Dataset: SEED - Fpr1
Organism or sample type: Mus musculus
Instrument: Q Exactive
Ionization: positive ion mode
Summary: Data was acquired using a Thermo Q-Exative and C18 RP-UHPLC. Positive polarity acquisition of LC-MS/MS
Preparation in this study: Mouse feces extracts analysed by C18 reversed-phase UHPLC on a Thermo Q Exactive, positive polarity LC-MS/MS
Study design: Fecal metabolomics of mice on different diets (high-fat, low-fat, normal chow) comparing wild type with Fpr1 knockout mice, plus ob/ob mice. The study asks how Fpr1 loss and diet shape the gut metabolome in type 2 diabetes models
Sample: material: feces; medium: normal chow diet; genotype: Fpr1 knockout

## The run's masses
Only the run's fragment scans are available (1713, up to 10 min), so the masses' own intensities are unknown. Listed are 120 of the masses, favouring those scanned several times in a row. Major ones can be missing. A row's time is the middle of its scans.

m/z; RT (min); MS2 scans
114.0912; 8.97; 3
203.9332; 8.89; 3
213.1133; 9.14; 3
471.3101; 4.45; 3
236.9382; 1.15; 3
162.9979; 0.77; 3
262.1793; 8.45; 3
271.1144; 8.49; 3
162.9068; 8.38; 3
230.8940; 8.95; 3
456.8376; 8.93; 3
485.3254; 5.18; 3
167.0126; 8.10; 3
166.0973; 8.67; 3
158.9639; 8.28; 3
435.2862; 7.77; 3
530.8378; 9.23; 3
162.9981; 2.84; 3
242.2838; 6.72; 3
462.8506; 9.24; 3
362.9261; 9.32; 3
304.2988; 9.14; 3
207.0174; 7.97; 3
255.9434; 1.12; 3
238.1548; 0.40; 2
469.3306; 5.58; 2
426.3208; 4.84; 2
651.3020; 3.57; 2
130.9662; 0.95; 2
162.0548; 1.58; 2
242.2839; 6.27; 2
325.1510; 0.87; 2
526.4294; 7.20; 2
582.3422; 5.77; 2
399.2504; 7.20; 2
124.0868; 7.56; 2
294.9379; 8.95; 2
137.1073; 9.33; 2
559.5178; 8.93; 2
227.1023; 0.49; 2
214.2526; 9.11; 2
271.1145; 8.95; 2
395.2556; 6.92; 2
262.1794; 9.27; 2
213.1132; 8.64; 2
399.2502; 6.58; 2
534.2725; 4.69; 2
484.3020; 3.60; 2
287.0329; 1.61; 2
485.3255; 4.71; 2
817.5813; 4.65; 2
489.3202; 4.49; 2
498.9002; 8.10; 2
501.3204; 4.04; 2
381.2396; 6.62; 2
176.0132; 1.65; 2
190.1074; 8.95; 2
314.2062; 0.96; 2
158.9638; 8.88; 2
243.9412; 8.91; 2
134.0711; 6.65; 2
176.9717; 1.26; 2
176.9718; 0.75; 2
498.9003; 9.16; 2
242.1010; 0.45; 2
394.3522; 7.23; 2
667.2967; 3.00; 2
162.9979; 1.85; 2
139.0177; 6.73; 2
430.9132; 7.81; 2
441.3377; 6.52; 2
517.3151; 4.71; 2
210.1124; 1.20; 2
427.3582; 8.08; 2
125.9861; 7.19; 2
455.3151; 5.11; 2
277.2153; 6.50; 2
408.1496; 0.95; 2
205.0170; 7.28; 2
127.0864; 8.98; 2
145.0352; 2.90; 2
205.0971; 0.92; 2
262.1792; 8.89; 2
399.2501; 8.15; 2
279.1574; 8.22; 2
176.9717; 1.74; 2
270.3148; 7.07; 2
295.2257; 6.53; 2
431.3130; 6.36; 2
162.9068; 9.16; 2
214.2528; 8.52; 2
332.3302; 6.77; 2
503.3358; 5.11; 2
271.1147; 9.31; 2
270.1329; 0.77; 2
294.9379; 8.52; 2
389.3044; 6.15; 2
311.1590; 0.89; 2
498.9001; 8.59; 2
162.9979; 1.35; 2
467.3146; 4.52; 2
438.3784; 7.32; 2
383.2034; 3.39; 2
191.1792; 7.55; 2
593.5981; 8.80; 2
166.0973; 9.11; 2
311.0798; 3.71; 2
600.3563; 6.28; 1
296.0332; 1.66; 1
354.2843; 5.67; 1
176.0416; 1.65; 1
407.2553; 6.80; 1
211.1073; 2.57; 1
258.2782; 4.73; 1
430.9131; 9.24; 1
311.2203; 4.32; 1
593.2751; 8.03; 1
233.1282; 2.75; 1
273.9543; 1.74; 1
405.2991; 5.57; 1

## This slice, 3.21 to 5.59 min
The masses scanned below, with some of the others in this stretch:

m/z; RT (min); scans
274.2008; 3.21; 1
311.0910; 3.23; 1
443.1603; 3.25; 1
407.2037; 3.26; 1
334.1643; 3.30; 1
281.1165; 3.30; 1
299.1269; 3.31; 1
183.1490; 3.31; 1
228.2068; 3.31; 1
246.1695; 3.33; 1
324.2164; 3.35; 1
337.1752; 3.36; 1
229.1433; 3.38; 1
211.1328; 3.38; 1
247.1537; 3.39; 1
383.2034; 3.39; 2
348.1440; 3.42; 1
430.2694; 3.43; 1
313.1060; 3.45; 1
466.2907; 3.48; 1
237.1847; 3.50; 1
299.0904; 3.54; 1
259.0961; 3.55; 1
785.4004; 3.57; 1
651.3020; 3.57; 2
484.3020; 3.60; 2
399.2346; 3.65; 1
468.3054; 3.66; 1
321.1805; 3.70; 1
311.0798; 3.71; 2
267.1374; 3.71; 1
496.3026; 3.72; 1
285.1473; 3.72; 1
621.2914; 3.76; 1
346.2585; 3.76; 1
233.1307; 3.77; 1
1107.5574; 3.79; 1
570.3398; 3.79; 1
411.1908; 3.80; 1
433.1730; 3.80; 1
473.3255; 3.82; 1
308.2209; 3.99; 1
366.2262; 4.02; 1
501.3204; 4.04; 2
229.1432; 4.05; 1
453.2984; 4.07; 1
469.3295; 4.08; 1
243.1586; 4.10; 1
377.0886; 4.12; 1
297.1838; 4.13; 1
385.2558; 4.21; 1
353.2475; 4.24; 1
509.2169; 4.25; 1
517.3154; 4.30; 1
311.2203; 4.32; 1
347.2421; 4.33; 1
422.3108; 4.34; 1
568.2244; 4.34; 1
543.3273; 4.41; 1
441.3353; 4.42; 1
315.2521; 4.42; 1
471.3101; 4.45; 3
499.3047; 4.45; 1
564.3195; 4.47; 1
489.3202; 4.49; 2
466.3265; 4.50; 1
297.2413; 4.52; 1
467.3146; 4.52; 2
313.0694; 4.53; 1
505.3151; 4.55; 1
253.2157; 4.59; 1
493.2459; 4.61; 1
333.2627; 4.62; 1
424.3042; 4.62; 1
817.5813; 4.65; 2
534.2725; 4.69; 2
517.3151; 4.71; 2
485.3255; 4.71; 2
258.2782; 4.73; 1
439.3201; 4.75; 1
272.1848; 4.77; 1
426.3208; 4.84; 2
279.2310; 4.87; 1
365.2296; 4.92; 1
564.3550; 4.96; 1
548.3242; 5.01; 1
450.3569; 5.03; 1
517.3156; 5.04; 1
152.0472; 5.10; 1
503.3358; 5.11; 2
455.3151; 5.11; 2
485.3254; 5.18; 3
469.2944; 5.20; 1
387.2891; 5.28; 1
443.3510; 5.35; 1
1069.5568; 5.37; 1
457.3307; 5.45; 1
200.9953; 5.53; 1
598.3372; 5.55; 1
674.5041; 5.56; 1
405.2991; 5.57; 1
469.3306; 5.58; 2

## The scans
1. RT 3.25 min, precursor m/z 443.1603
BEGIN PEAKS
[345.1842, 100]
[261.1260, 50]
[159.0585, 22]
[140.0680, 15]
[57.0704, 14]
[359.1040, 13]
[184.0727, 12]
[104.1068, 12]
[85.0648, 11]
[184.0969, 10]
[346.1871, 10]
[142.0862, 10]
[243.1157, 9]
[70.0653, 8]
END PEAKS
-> C16H32N2O8PS+; most likely C16H31N2O8PS as [M+H]+. No structure assigned. Class: Carboxylic acids and derivatives.
Peaks:
- 57.0704 = C4H9+
- 70.0653 = C4H8N+
- 85.0648 = C5H9O+
- 104.1068 = C5H14NO+
- 142.0862 = C7H12NO2+
- 159.0585 = C6H11N2OS+
- 184.0727 = C5H15NO4P+
- 184.0969 = C9H14NO3+
- 243.1157 = C11H19N2O2S+
- 345.1842 = C16H29N2O4S+ (H3PO4 lost)
- 359.1040 = C11H24N2O7PS+ (C5H8O lost)

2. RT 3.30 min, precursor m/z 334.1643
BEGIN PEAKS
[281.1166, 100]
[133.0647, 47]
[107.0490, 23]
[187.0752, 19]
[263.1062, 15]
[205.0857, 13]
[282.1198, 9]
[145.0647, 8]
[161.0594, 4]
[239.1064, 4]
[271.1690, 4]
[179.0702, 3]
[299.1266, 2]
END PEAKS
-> C18H24NO5+; most likely C18H20O5 as [M+NH4]+. No structure assigned.
Peaks:
- 107.0490 = C7H7O+
- 133.0647 = C9H9O+
- 145.0647 = C10H9O+ (C8H15NO4 lost)
- 161.0594 = C10H9O2+ (C8H15NO3 lost)
- 187.0752 = C12H11O2+ (C6H13NO3 lost)
- 205.0857 = C12H13O3+ (C6H11NO2 lost)
- 239.1064 = C16H15O2+
- 263.1062 = C18H15O2+
- 281.1166 = C18H17O3+ (2 H2O + NH3 lost)

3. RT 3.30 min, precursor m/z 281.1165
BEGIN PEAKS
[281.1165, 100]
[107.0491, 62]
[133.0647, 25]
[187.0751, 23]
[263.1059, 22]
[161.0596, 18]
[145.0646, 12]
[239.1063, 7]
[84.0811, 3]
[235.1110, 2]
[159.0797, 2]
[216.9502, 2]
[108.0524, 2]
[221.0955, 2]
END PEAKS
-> Appears at about the same time as scan 2, and together they fit one molecule, C18H20O5, as [M+NH4]+ there and [M+H-2H2O]+ here. That would make the ion C18H17O3+.
Peaks:
- 107.0491 = C7H7O+ (C11H10O2 lost)
- 133.0647 = C9H9O+ (C9H8O2 lost)
- 145.0646 = C10H9O+ (C8H8O2 lost)
- 161.0596 = C10H9O2+ (C8H8O lost)
- 187.0751 = C12H11O2+ (C6H6O lost)
- 239.1063 = C16H15O2+ (C2H2O lost)
- 263.1059 = C18H15O2+ (H2O lost)
- 281.1165 = precursor

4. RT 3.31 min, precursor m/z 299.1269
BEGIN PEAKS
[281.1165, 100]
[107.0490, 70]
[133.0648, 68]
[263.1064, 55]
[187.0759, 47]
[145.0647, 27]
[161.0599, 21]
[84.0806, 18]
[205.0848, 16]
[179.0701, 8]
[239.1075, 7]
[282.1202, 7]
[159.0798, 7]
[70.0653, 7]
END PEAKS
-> Elutes with scan 2, and together they fit one molecule, C18H20O5, as [M+NH4]+ there and [M+H-H2O]+ here. Going by this scan only: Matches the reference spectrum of Enterolactone. Formula C18H18O4, ion [M+H]+, structure O=C1OCC(Cc2cccc(O)c2)C1Cc1cccc(O)c1. Compound class: Furanoid lignans.
Peaks:
- 107.0490 = C7H7O+ (C11H12O3 lost)
- 133.0648 = C9H9O+ (C9H10O3 lost)
- 145.0647 = C10H9O+ (C8H10O3 lost)
- 159.0798 = C11H11O+ (C7H8O3 lost)
- 161.0599 = C10H9O2+ (C8H10O2 lost)
- 179.0701 = C10H11O3+ (C8H8O lost)
- 187.0759 = C12H11O2+ (C6H8O2 lost)
- 239.1075 = C16H15O2+ (C2H4O2 lost)
- 263.1064 = C18H15O2+ (2 H2O lost)
- 281.1165 = C18H17O3+ (H2O lost)

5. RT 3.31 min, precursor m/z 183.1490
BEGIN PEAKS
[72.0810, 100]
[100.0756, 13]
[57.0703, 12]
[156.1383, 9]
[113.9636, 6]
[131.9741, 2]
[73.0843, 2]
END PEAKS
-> Ion formula C10H19N2O+; adduct and structure open.
Peaks:
- 57.0703 = C4H9+ (C6H10N2O lost)
- 72.0810 = C4H10N+ (C6H9NO lost)
- 100.0756 = C5H10NO+ (C5H9N lost)
- 156.1383 = C9H18NO+ (HCN lost)

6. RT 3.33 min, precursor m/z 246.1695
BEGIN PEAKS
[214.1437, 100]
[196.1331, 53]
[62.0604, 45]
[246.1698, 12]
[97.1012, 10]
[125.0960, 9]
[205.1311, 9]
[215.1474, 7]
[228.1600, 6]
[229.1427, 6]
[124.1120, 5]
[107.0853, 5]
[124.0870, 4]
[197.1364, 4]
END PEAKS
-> Ion formula C12H24NO4+; adduct and structure open.
Peaks:
- 62.0604 = C2H8NO+ (C10H16O3 lost)
- 97.1012 = C7H13+ (C5H11NO4 lost)
- 107.0853 = C8H11+
- 124.1120 = C8H14N+ (C4H10O4 lost)
- 125.0960 = C8H13O+ (C4H11NO3 lost)
- 196.1331 = C11H18NO2+
- 214.1437 = C11H20NO3+ (CH4O lost)
- 228.1600 = C12H22NO3+ (H2O lost)
- 229.1427 = C12H21O4+ (NH3 lost)
- 246.1698 = precursor

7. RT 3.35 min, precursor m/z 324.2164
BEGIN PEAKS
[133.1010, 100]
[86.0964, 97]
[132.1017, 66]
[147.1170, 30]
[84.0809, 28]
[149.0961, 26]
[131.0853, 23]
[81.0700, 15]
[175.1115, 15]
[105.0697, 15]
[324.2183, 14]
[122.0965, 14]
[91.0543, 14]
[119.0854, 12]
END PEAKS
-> Tentative: JA-L-Ile (C18H29NO4, [M+H]+), CCC=CCC1C(=O)CCC1CC(=O)NC(C(=O)O)C(C)CC, or a close isomer. (Organic acids and derivatives > Carboxylic acids and derivatives).
Peaks:
- 81.0700 = C6H9+
- 86.0964 = C5H12N+
- 91.0543 = C7H7+
- 105.0697 = C8H9+
- 119.0854 = C9H11+
- 131.0853 = C10H11+ (C8H19NO4 lost)
- 132.1017 = C6H14NO2+ (C12H16O2 lost)
- 133.1010 = C10H13+ (C8H17NO4 lost)
- 147.1170 = C11H15+ (C7H15NO4 lost)
- 149.0961 = C10H13O+ (C8H17NO3 lost)
- 175.1115 = C12H15O+ (C6H15NO3 lost)
- 324.2183 = precursor

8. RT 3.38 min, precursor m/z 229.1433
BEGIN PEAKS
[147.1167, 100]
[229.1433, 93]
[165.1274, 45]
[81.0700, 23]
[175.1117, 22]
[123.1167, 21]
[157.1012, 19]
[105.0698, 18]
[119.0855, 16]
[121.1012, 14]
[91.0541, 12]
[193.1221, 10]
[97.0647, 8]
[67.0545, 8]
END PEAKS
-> FA 12:2;O2, C12H20O4, [M+H]+ (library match).
Peaks:
- 67.0545 = C5H7+ (C7H14O4 lost)
- 81.0700 = C6H9+ (C6H12O4 lost)
- 91.0541 = C7H7+
- 97.0647 = C6H9O+ (C6H12O3 lost)
- 105.0698 = C8H9+
- 119.0855 = C9H11+
- 121.1012 = C9H13+ (C3H8O4 lost)
- 123.1167 = C9H15+ (C3H6O4 lost)
- 147.1167 = C11H15+
- 157.1012 = C12H13+
- 165.1274 = C11H17O+ (CH2O2 + H2O lost)
- 175.1117 = C12H15O+ (3 H2O lost)
- 193.1221 = C12H17O2+ (2 H2O lost)
- 229.1433 = precursor

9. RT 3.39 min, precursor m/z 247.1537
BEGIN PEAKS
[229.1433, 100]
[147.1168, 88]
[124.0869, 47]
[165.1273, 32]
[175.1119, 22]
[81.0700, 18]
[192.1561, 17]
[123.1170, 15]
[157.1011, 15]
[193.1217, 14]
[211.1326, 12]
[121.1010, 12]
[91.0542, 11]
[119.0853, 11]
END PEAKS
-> C12H23O5+; most likely C12H22O5 as [M+H]+. No structure assigned.
Peaks:
- 81.0700 = C6H9+ (C6H14O5 lost)
- 91.0542 = C7H7+
- 119.0853 = C9H11+
- 121.1010 = C9H13+
- 123.1170 = C9H15+ (C3H8O5 lost)
- 147.1168 = C11H15+
- 157.1011 = C12H13+
- 165.1273 = C11H17O+
- 175.1119 = C12H15O+
- 193.1217 = C12H17O2+ (3 H2O lost)
- 211.1326 = C12H19O3+ (2 H2O lost)
- 229.1433 = C12H21O4+ (H2O lost)

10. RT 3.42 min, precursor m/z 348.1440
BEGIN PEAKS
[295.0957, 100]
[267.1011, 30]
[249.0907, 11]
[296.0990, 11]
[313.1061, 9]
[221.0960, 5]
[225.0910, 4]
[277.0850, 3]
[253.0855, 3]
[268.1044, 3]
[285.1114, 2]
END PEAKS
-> Ion formula C18H22NO6+; adduct and structure open.
Peaks:
- 221.0960 = C16H13O+
- 249.0907 = C17H13O2+
- 267.1011 = C17H15O3+
- 295.0957 = C18H15O4+ (2 H2O + NH3 lost)
- 313.1061 = C18H17O5+ (H2O + NH3 lost)

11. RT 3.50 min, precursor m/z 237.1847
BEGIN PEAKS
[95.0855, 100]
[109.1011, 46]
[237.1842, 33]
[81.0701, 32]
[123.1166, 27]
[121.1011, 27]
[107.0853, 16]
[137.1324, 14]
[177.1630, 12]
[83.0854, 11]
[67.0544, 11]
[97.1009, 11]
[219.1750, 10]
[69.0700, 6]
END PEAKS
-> Ion formula C15H25O2+; adduct and structure open.
Peaks:
- 67.0544 = C5H7+ (C10H18O2 lost)
- 69.0700 = C5H9+ (C10H16O2 lost)
- 81.0701 = C6H9+ (C9H16O2 lost)
- 83.0854 = C6H11+ (C9H14O2 lost)
- 95.0855 = C7H11+ (C8H14O2 lost)
- 97.1009 = C7H13+ (C8H12O2 lost)
- 107.0853 = C8H11+ (C7H14O2 lost)
- 109.1011 = C8H13+ (C7H12O2 lost)
- 121.1011 = C9H13+ (C6H12O2 lost)
- 123.1166 = C9H15+ (C6H10O2 lost)
- 137.1324 = C10H17+ (C5H8O2 lost)
- 177.1630 = C13H21+ (C2H4O2 lost)
- 219.1750 = C15H23O+ (H2O lost)
- 237.1842 = precursor

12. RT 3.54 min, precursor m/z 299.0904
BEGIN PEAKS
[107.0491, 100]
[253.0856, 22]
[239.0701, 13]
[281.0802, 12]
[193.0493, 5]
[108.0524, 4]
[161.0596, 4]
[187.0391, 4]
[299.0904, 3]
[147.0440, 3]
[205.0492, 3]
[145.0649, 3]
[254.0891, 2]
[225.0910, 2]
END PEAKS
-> Ion formula C17H15O5+; adduct and structure open.
Peaks:
- 107.0491 = C7H7O+ (C10H8O4 lost)
- 193.0493 = C10H9O4+ (C7H6O lost)
- 239.0701 = C15H11O3+ (C2H4O2 lost)
- 253.0856 = C16H13O3+ (CH2O2 lost)
- 281.0802 = C17H13O4+ (H2O lost)
- 299.0904 = precursor

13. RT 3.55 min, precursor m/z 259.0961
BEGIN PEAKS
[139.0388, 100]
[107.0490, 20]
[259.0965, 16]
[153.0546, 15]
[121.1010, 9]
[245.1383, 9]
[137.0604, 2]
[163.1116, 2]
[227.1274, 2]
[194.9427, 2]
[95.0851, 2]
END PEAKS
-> Ion formula C15H15O4+; adduct and structure open.
Peaks:
- 107.0490 = C7H7O+ (C8H8O3 lost)
- 139.0388 = C7H7O3+ (C8H8O lost)
- 153.0546 = C8H9O3+ (C7H6O lost)
- 259.0965 = precursor

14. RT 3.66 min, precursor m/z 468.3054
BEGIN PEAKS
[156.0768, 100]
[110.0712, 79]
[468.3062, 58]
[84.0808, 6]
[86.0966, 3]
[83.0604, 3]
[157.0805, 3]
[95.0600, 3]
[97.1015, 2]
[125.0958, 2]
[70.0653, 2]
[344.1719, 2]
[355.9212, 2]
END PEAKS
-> Ion formula C24H42N3O6+; adduct and structure open. Class: Carboxylic acids and derivatives.
Peaks:
- 84.0808 = C5H10N+
- 110.0712 = C5H8N3+
- 156.0768 = C6H10N3O2+
- 468.3062 = precursor

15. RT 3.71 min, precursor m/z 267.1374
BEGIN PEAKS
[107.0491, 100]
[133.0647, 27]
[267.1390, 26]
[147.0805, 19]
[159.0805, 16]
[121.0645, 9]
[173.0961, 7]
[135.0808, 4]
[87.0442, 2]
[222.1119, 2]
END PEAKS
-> Ion formula C18H19O2+; adduct and structure open.
Peaks:
- 107.0491 = C7H7O+ (C11H12O lost)
- 121.0645 = C8H9O+ (C10H10O lost)
- 133.0647 = C9H9O+ (C9H10O lost)
- 135.0808 = C9H11O+ (C9H8O lost)
- 147.0805 = C10H11O+ (C8H8O lost)
- 159.0805 = C11H11O+ (C7H8O lost)
- 173.0961 = C12H13O+ (C6H6O lost)
- 267.1390 = precursor

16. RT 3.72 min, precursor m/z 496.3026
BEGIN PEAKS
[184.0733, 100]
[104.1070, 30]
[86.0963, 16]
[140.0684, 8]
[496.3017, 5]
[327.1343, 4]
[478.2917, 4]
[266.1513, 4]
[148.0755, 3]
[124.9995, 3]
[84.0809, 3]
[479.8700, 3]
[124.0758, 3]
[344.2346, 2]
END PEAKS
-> Lipid PC 15:0 (C23H46NO8P, [M+H]+); chains and positions are not fixed.
Peaks:
- 86.0963 = C5H12N+
- 104.1070 = C5H14NO+
- 184.0733 = C5H15NO4P+
- 478.2917 = C23H45NO7P+ (H2O lost)
- 496.3017 = precursor

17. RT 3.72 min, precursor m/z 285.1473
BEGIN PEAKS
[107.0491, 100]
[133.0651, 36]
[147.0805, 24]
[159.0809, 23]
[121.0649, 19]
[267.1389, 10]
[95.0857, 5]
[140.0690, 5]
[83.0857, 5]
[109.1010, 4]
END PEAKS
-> C18H22O4, seen as [M+H-H2O]+. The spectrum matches Enterodiol, OCC(Cc1cccc(O)c1)C(CO)Cc1cccc(O)c1 (MSI level 2). Belongs to Lignans, neolignans and related compounds > Dibenzylbutane lignans.
Peaks:
- 107.0491 = C7H7O+ (C11H14O2 lost)
- 121.0649 = C8H9O+ (C10H12O2 lost)
- 133.0651 = C9H9O+ (C9H12O2 lost)
- 147.0805 = C10H11O+ (C8H10O2 lost)
- 159.0809 = C11H11O+ (C7H10O2 lost)
- 267.1389 = C18H19O2+ (H2O lost)

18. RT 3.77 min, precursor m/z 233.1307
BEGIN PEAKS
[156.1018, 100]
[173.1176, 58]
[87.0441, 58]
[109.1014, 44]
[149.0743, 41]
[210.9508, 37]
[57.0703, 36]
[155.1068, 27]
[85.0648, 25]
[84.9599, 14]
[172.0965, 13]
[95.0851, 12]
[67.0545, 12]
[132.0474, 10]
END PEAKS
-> Tentative composition C10H21N2O2S+. This spectrum alone may not be enough to confirm it.
Peaks:
- 57.0703 = C4H9+ (C6H12N2O2S lost)
- 67.0545 = C5H7+ (C5H14N2O2S lost)
- 85.0648 = C5H9O+ (C5H12N2OS lost)
- 87.0441 = C4H7O2+ (C6H14N2S lost)
- 95.0851 = C7H11+ (C3H10N2O2S lost)
- 109.1014 = C8H13+ (C2H8N2O2S lost)
- 132.0474 = C5H10NOS+ (C5H11NO lost)
- 149.0743 = C5H13N2OS+ (C5H8O lost)
- 155.1068 = C9H15O2+ (CH6N2S lost)
- 156.1018 = C8H14NO2+ (C2H7NS lost)
Possible structures for C10H20N2O2S [M+H]+ (probability):
- CCC(C)C(=O)NCCC(=O)NCCS (in silico) (0.11)
- not listed (0.89)

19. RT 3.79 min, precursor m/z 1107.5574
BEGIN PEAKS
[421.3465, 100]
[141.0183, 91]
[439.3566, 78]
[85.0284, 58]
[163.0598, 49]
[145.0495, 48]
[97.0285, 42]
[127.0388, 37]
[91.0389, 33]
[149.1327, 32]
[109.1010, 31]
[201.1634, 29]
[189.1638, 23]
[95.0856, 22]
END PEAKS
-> [M+H]+ of C53H86O24; a weak lead is CC1(C)CC2C3=CCC4C5(C)CCC(OC6OC(C(=O)O)C(O)C(O)C6OC6OC(CO)C(O)C(O)C6OC6OC(CO)C(O)C(O)C6O)C(C)(CO)C5CCC4(C)C3(C)CCC2(C)C(OC2OCC(O)C(O)C2O)C1O or something close to it. Class: Prenol lipids.
Peaks:
- 85.0284 = C4H5O2+
- 91.0389 = C3H7O3+
- 95.0856 = C7H11+
- 97.0285 = C5H5O2+
- 109.1010 = C8H13+
- 127.0388 = C6H7O3+
- 141.0183 = C6H5O4+
- 145.0495 = C6H9O4+
- 149.1327 = C11H17+
- 163.0598 = C6H11O5+
- 189.1638 = C14H21+
- 201.1634 = C15H21+
- 421.3465 = C30H45O+
- 439.3566 = C30H47O2+

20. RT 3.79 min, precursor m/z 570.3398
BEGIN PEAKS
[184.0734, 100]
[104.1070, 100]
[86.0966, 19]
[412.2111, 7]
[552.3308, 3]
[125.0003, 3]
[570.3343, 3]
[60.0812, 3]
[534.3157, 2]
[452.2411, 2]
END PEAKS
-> Tentatively the lipid LPC 18:1;O3 (C26H52NO10P, [M+H]+).
Peaks:
- 86.0966 = C5H12N+
- 104.1070 = C5H14NO+
- 184.0734 = C5H15NO4P+
- 412.2111 = C17H35NO8P+ (C9H18O2 lost)
- 570.3343 = precursor

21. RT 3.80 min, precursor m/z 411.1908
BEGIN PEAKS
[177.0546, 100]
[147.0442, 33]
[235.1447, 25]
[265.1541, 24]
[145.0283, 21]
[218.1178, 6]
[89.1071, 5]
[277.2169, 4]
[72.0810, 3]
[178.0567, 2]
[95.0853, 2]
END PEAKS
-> Likely COc1cc(C=CC(=O)NCCCCNC(=O)C=Cc2ccc(O)cc2)ccc1O (C23H26N2O5, [M+H]+). Class: Cinnamic acids and derivatives.
Peaks:
- 89.1071 = C4H13N2+
- 145.0283 = C9H5O2+
- 147.0442 = C9H7O2+ coumaroyl acylium
- 177.0546 = C10H9O3+ feruloyl acylium
- 218.1178 = C13H16NO2+ (C10H11NO3 lost)
- 235.1447 = C13H19N2O2+ (C10H8O3 lost)
- 265.1541 = C14H21N2O3+ (C9H6O2 lost)
Possible structures for C23H26N2O5 [M+H]+ (probability):
- COc1cc(C=CC(=O)NCCCCNC(=O)C=Cc2ccc(O)cc2)ccc1O (0.71)
- Coumaroyl feruloylputrescine, COc1cc(C=CC(=O)N(CCCCN)C(=O)C=Cc2ccc(O)cc2)ccc1O (0.04)
- not listed (0.25)

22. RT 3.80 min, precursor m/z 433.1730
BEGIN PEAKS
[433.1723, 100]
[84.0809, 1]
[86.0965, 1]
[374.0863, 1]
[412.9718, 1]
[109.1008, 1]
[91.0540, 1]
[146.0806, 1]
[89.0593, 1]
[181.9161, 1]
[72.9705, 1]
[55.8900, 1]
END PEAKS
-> Appears at about the same time as scan 21, and together they fit one molecule, C23H26N2O5, as [M+H]+ there and [M+Na]+ here. The ion is then C23H26N2NaO5+.
Peaks:
- 84.0809 = C5H10N+
- 86.0965 = C5H12N+
- 91.0540 = C7H7+
- 109.1008 = C8H13+
- 146.0806 = C6H12NO3+
- 433.1723 = precursor

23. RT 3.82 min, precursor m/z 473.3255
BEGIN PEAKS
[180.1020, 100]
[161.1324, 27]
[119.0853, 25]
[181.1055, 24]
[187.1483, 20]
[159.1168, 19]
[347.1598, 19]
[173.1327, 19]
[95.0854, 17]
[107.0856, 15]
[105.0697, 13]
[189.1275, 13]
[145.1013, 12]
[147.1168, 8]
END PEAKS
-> Tentative composition C29H45O5+.
Peaks:
- 95.0854 = C7H11+
- 105.0697 = C8H9+
- 107.0856 = C8H11+
- 119.0853 = C9H11+
- 145.1013 = C11H13+
- 147.1168 = C11H15+
- 159.1168 = C12H15+
- 161.1324 = C12H17+
- 173.1327 = C13H17+
- 187.1483 = C14H19+
- 189.1275 = C13H17O+

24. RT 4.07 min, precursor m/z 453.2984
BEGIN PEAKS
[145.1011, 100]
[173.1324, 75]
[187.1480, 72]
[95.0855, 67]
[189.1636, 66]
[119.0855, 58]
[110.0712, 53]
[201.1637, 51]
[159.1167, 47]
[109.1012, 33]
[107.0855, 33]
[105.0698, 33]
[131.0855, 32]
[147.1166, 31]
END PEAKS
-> By mass alone: 173.1324 C13H17+, 159.1167 C12H15+, 147.1166 C11H15+, 145.1011 C11H13+, 131.0855 C10H11+, 119.0855 C9H11+, 110.0712 C5H8N3+, 109.1012 C8H13+, 107.0855 C8H11+, 105.0698 C8H9+, 95.0855 C7H11+. Commonly read as 110.0712 (histidine immonium), though other structures fit.

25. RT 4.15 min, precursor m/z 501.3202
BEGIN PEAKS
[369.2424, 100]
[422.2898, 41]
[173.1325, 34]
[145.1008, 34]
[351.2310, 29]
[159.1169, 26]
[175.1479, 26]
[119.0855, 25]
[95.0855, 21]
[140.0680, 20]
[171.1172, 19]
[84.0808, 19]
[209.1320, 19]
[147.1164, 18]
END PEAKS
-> By mass alone: 173.1325 C13H17+, 171.1172 C13H15+, 159.1169 C12H15+, 147.1164 C11H15+, 145.1008 C11H13+, 119.0855 C9H11+, 95.0855 C7H11+, 84.0808 C5H10N+. Commonly read as 84.0808 (lysine or pipecolate immonium), though other structures fit.

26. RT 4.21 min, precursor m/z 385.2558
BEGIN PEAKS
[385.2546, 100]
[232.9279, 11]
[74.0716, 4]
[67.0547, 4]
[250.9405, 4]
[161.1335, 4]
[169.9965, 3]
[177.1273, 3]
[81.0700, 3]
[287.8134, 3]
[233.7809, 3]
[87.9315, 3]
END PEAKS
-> Ion formula C19H38NaO6+; adduct and structure open. This ion alone may not settle the call.

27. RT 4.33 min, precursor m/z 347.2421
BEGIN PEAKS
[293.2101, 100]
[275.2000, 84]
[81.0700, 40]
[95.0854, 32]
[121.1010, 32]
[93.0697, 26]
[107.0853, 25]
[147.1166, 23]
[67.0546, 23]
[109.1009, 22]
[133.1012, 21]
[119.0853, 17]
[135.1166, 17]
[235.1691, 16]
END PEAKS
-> C18H35O6+; most likely C18H34O6 as [M+H]+. No structure assigned. Class: Fatty Acyls.
Peaks:
- 67.0546 = C5H7+
- 81.0700 = C6H9+
- 93.0697 = C7H9+
- 95.0854 = C7H11+
- 107.0853 = C8H11+
- 109.1009 = C8H13+
- 119.0853 = C9H11+
- 121.1010 = C9H13+
- 133.1012 = C10H13+
- 135.1166 = C10H15+
- 147.1166 = C11H15+
- 235.1691 = C15H23O2+
- 275.2000 = C18H27O2+
- 293.2101 = C18H29O3+ (3 H2O lost)

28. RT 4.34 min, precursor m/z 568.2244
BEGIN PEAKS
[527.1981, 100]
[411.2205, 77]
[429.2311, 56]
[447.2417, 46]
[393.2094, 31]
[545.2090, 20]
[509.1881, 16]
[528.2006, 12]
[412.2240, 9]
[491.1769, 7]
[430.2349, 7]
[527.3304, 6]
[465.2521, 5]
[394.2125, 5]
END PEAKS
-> No confident match or formula.

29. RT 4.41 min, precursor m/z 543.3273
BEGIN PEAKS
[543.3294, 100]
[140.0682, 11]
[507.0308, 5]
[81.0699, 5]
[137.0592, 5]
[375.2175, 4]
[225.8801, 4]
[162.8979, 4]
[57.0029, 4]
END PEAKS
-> Ion formula C30H48NaO7+; adduct and structure open. This ion alone may not settle the call.

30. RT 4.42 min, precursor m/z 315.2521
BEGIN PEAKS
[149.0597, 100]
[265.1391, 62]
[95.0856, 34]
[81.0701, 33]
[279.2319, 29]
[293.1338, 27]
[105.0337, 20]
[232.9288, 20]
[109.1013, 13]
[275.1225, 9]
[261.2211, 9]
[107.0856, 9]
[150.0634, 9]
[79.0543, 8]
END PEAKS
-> Tentative composition C18H35O4+.

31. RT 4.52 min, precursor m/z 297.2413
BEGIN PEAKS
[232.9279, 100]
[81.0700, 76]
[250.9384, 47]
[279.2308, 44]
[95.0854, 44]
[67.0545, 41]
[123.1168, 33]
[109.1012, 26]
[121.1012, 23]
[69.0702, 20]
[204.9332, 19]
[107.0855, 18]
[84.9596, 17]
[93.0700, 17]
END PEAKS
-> Ion formula C18H33O3+; adduct and structure open.
Peaks:
- 67.0545 = C5H7+
- 69.0702 = C5H9+
- 81.0700 = C6H9+
- 93.0700 = C7H9+
- 95.0854 = C7H11+
- 107.0855 = C8H11+ (C10H22O3 lost)
- 109.1012 = C8H13+ (C10H20O3 lost)
- 121.1012 = C9H13+ (C9H20O3 lost)
- 123.1168 = C9H15+ (C9H18O3 lost)
- 279.2308 = C18H31O2+ (H2O lost)

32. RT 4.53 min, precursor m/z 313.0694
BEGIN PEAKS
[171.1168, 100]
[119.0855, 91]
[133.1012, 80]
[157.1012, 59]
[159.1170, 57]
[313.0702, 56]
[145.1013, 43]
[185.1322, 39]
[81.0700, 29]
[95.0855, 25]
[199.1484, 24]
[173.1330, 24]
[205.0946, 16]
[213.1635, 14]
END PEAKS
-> By mass alone: 157.1012 C12H13+, 145.1013 C11H13+, 119.0855 C9H11+, 95.0855 C7H11+, 81.0700 C6H9+.

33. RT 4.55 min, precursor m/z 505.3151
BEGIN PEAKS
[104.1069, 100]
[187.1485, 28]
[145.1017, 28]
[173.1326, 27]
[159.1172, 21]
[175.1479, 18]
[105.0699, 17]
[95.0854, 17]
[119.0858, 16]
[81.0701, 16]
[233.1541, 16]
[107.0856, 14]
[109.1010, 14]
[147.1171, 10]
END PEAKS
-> C29H45O7+; most likely C29H44O7 as [M+H]+. No structure assigned.
Peaks:
- 81.0701 = C6H9+
- 95.0854 = C7H11+
- 105.0699 = C8H9+
- 107.0856 = C8H11+
- 109.1010 = C8H13+
- 119.0858 = C9H11+
- 145.1017 = C11H13+
- 147.1171 = C11H15+
- 159.1172 = C12H15+
- 173.1326 = C13H17+
- 175.1479 = C13H19+
- 187.1485 = C14H19+
- 233.1541 = C15H21O2+

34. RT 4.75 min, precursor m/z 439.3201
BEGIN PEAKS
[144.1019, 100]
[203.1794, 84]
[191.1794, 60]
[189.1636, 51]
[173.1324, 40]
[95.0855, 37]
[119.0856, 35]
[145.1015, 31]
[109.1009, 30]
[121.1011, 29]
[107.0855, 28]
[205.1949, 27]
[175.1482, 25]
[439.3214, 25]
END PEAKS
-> Ion formula C29H43O3+; adduct and structure open.
Peaks:
- 95.0855 = C7H11+
- 107.0855 = C8H11+
- 109.1009 = C8H13+
- 119.0856 = C9H11+
- 121.1011 = C9H13+
- 145.1015 = C11H13+
- 173.1324 = C13H17+
- 175.1482 = C13H19+
- 189.1636 = C14H21+
- 191.1794 = C14H23+
- 203.1794 = C15H23+
- 205.1949 = C15H25+
- 439.3214 = precursor

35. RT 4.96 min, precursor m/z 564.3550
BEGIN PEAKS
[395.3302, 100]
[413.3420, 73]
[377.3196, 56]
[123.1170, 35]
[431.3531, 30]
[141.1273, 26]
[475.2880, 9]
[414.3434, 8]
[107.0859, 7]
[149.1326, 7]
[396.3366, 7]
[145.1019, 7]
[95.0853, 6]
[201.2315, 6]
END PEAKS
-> C28H54NO8S+; most likely C28H50O8S as [M+NH4]+. No structure assigned.

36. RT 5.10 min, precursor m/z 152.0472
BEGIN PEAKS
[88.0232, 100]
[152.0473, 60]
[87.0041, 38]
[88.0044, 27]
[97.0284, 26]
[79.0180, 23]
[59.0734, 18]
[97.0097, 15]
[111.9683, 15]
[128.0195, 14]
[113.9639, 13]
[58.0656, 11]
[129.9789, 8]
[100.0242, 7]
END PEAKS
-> Tentative composition C6H11KNO+. This ion alone may not settle the call. Some main peaks are unassigned, so the spectrum may be mixed.

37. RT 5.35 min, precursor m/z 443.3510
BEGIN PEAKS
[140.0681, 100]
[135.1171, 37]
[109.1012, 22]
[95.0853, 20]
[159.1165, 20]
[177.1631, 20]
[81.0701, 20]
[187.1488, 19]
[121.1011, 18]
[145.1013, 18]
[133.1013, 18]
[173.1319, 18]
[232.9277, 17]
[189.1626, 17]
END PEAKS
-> Tentative composition C29H47O3+.
Peaks:
- 81.0701 = C6H9+
- 95.0853 = C7H11+
- 109.1012 = C8H13+
- 121.1011 = C9H13+
- 133.1013 = C10H13+
- 135.1171 = C10H15+
- 145.1013 = C11H13+
- 159.1165 = C12H15+
- 173.1319 = C13H17+
- 177.1631 = C13H21+
- 187.1488 = C14H19+

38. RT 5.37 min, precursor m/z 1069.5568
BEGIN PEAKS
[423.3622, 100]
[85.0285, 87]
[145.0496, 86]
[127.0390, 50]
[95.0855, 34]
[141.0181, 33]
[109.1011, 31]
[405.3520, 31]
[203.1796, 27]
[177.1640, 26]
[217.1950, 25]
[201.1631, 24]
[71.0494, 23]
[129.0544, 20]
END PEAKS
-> [M+H]+ of C54H84O21; probably Soyasaponin bg, CC1=C(O)C(=O)CC(OC2CC(C)(C)CC3C4=CCC5C6(C)CCC(OC7OC(C(=O)O)C(O)C(O)C7OC7OC(CO)C(O)C(O)C7OC7OC(C)C(O)C(O)C7O)C(C)(CO)C6CCC5(C)C4(C)CCC23C)O1 or a near isomer.
Peaks:
- 71.0494 = C4H7O+
- 85.0285 = C4H5O2+
- 95.0855 = C7H11+
- 109.1011 = C8H13+
- 127.0390 = C6H7O3+
- 129.0544 = C6H9O3+
- 141.0181 = C6H5O4+
- 145.0496 = C6H9O4+
- 177.1640 = C13H21+
- 201.1631 = C15H21+
- 203.1796 = C15H23+
- 217.1950 = C16H25+
- 405.3520 = C30H45+
- 423.3622 = C30H47O+
Possible structures (probability):
- Soyasaponin bg, CC1=C(O)C(=O)CC(OC2CC(C)(C)CC3C4=CCC5C6(C)CCC(OC7OC(C(=O)O)C(O)C(O)C7OC7OC(CO)C(O)C(O)C7OC7OC(C)C(O)C(O)C7O)C(C)(CO)C6CCC5(C)C4(C)CCC23C)O1 as [M+H]+ (0.21)
- Primulic acid, CC1OC(OC2C(OC3CCC4(C)C(CCC5(C)C4CC=C4C6CC(C)(C)CCC6(CO)C(O)CC45C)C3(C)C)OC(C(=O)O)C(OC3OC(COC4OC(CO)C(O)C(O)C4O)C(O)C(O)C3O)C2O)C(O)C(O)C1O as [M+H-2H2O]+ (0.03)
- not listed (0.76)

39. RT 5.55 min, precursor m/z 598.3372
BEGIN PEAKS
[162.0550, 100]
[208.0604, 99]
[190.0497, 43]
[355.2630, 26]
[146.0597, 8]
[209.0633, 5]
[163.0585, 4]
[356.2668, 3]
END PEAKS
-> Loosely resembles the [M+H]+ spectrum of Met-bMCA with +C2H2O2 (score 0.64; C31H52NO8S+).

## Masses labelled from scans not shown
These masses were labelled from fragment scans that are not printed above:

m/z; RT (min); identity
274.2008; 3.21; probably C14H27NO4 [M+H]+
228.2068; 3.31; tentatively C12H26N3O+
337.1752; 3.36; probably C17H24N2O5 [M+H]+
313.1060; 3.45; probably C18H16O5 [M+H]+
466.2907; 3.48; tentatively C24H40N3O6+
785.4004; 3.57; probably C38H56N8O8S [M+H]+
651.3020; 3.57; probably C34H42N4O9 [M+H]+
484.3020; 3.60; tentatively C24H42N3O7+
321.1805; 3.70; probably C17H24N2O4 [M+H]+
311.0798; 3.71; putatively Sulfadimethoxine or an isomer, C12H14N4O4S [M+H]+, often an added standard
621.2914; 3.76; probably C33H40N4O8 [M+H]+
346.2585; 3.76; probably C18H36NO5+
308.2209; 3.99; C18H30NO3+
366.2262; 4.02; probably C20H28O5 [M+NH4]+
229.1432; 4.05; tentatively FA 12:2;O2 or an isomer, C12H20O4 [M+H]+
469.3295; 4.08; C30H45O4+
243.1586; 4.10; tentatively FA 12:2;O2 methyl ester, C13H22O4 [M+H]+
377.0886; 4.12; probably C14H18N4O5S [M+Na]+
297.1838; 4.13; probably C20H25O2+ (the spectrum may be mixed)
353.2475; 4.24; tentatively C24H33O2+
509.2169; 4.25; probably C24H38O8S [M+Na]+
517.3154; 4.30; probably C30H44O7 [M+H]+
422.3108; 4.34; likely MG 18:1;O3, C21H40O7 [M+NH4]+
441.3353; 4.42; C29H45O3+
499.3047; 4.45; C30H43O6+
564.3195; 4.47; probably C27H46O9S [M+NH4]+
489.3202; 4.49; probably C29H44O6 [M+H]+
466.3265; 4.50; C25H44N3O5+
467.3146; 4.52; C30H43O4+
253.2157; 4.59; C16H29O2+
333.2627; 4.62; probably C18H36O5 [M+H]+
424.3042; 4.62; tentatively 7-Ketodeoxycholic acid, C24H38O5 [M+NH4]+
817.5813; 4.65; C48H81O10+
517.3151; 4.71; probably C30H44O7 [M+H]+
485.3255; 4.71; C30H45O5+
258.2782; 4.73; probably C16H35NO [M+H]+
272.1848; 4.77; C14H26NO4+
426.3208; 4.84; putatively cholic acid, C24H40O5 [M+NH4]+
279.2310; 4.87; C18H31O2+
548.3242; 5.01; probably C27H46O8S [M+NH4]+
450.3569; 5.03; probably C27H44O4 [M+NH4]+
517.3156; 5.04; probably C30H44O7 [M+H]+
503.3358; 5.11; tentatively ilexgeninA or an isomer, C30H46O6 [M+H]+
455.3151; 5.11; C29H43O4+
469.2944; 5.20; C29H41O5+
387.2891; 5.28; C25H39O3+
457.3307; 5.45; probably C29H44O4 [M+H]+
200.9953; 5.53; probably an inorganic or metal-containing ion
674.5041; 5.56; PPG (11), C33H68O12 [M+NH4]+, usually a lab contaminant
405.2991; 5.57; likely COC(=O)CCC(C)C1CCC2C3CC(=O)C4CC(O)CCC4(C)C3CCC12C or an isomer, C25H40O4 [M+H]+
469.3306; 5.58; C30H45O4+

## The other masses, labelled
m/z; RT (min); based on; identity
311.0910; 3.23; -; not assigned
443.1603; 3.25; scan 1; probably C16H31N2O8PS [M+H]+
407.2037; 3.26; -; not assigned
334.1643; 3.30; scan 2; probably C18H20O5 [M+NH4]+
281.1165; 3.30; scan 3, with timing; probably [M+H-H2O]+ of the molecule that gives 299.1269 (putatively Enterolactone)
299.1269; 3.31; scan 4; putatively Enterolactone, C18H18O4 [M+H]+
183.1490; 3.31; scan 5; C10H19N2O+
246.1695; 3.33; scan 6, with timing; probably [M+NH4]+ of the molecule that gives 229.1433 (putatively FA 12:2;O2)
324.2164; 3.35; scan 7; tentatively JA-L-Ile or an isomer, C18H29NO4 [M+H]+
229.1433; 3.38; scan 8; putatively FA 12:2;O2, C12H20O4 [M+H]+
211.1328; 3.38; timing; probably [M+H-H2O]+ of the molecule that gives 229.1433 (putatively FA 12:2;O2)
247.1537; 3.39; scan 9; probably C12H22O5 [M+H]+
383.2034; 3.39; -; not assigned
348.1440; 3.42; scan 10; C18H22NO6+
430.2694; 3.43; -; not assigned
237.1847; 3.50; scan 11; C15H25O2+
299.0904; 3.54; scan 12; C17H15O5+
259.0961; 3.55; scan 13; C15H15O4+
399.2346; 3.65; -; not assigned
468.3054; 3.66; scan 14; C24H42N3O6+
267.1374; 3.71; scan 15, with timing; probably [M+H-2H2O]+ of the molecule that gives 285.1473 (putatively Enterodiol)
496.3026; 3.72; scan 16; PC 15:0, C23H46NO8P [M+H]+
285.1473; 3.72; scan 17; putatively Enterodiol, C18H22O4 [M+H-H2O]+
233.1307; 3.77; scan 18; tentatively C10H21N2O2S+
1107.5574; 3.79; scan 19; tentatively CC1(C)CC2C3=CCC4C5(C)CCC(OC6OC(C(=O)O)C(O)C(O)C6OC6OC(CO)C(O)C(O)C6OC6OC(CO)C(O)C(O)C6O)C(C)(CO)C5CCC4(C)C3(C)CCC2(C)C(OC2OCC(O)C(O)C2O)C1O or an isomer, C53H86O24 [M+H]+
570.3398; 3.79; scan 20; tentatively LPC 18:1;O3, C26H52NO10P [M+H]+
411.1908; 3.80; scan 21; likely COc1cc(C=CC(=O)NCCCCNC(=O)C=Cc2ccc(O)cc2)ccc1O, C23H26N2O5 [M+H]+
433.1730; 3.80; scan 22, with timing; probably [M+Na]+ of the molecule that gives 411.1908 (C23H26N2O5)
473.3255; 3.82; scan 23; tentatively C29H45O5+
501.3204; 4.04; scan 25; not assigned
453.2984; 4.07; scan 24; not assigned
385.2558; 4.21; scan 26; probably C19H38NaO6+
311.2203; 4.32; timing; probably [M+H-2H2O]+ of the molecule that gives 347.2421 (C18H34O6)
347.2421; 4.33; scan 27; probably C18H34O6 [M+H]+
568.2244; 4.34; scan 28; not assigned
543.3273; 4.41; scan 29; probably C30H48NaO7+
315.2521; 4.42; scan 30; tentatively C18H35O4+
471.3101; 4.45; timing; probably [M+H-H2O]+ of the molecule that gives 489.3202 (C29H44O6)
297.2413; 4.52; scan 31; C18H33O3+
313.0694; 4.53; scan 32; not assigned
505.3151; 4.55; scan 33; probably C29H44O7 [M+H]+
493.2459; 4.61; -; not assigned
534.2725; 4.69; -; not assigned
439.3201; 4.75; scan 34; C29H43O3+
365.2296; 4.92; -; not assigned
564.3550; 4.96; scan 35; probably C28H50O8S [M+NH4]+
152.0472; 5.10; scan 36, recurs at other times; tentatively C6H11KNO+ (the spectrum may be mixed) (perhaps background, or a peak's tail)
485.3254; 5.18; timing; probably [M+H-H2O]+ of the molecule that gives 503.3358 (tentatively ilexgeninA or an isomer)
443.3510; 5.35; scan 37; tentatively C29H47O3+
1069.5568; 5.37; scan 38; likely Soyasaponin bg or an isomer, C54H84O21 [M+H]+
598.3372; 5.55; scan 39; not assigned

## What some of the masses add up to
- At 3.31 min, 2 masses probably come from one molecule, putatively Enterolactone (C18H18O4): 299.1269 [M+H]+ and 281.1165 [M+H-H2O]+.
- At 3.38 min, 3 masses probably come from one molecule, putatively FA 12:2;O2 (C12H20O4): 229.1433 [M+H]+, 246.1695 [M+NH4]+ and 211.1328 [M+H-H2O]+.
- At 3.72 min, 2 masses probably come from one molecule, putatively Enterodiol (C18H22O4): 285.1473 [M+H-H2O]+ and 267.1374 [M+H-2H2O]+.
- At 3.80 min, 2 masses probably come from one molecule, likely COc1cc(C=CC(=O)NCCCCNC(=O)C=Cc2ccc(O)cc2)ccc1O (C23H26N2O5): 411.1908 [M+H]+ and 433.1730 [M+Na]+.
- At 4.33 min, 2 masses probably come from one molecule, C18H34O6: 347.2421 [M+H]+ and 311.2203 [M+H-2H2O]+.
- At 4.49 min, 2 masses probably come from one molecule, C29H44O6: 489.3202 [M+H]+ and 471.3101 [M+H-H2O]+.
- At 5.11 min, 2 masses probably come from one molecule, tentatively ilexgeninA or an isomer (C30H46O6): 503.3358 [M+H]+ and 485.3254 [M+H-H2O]+.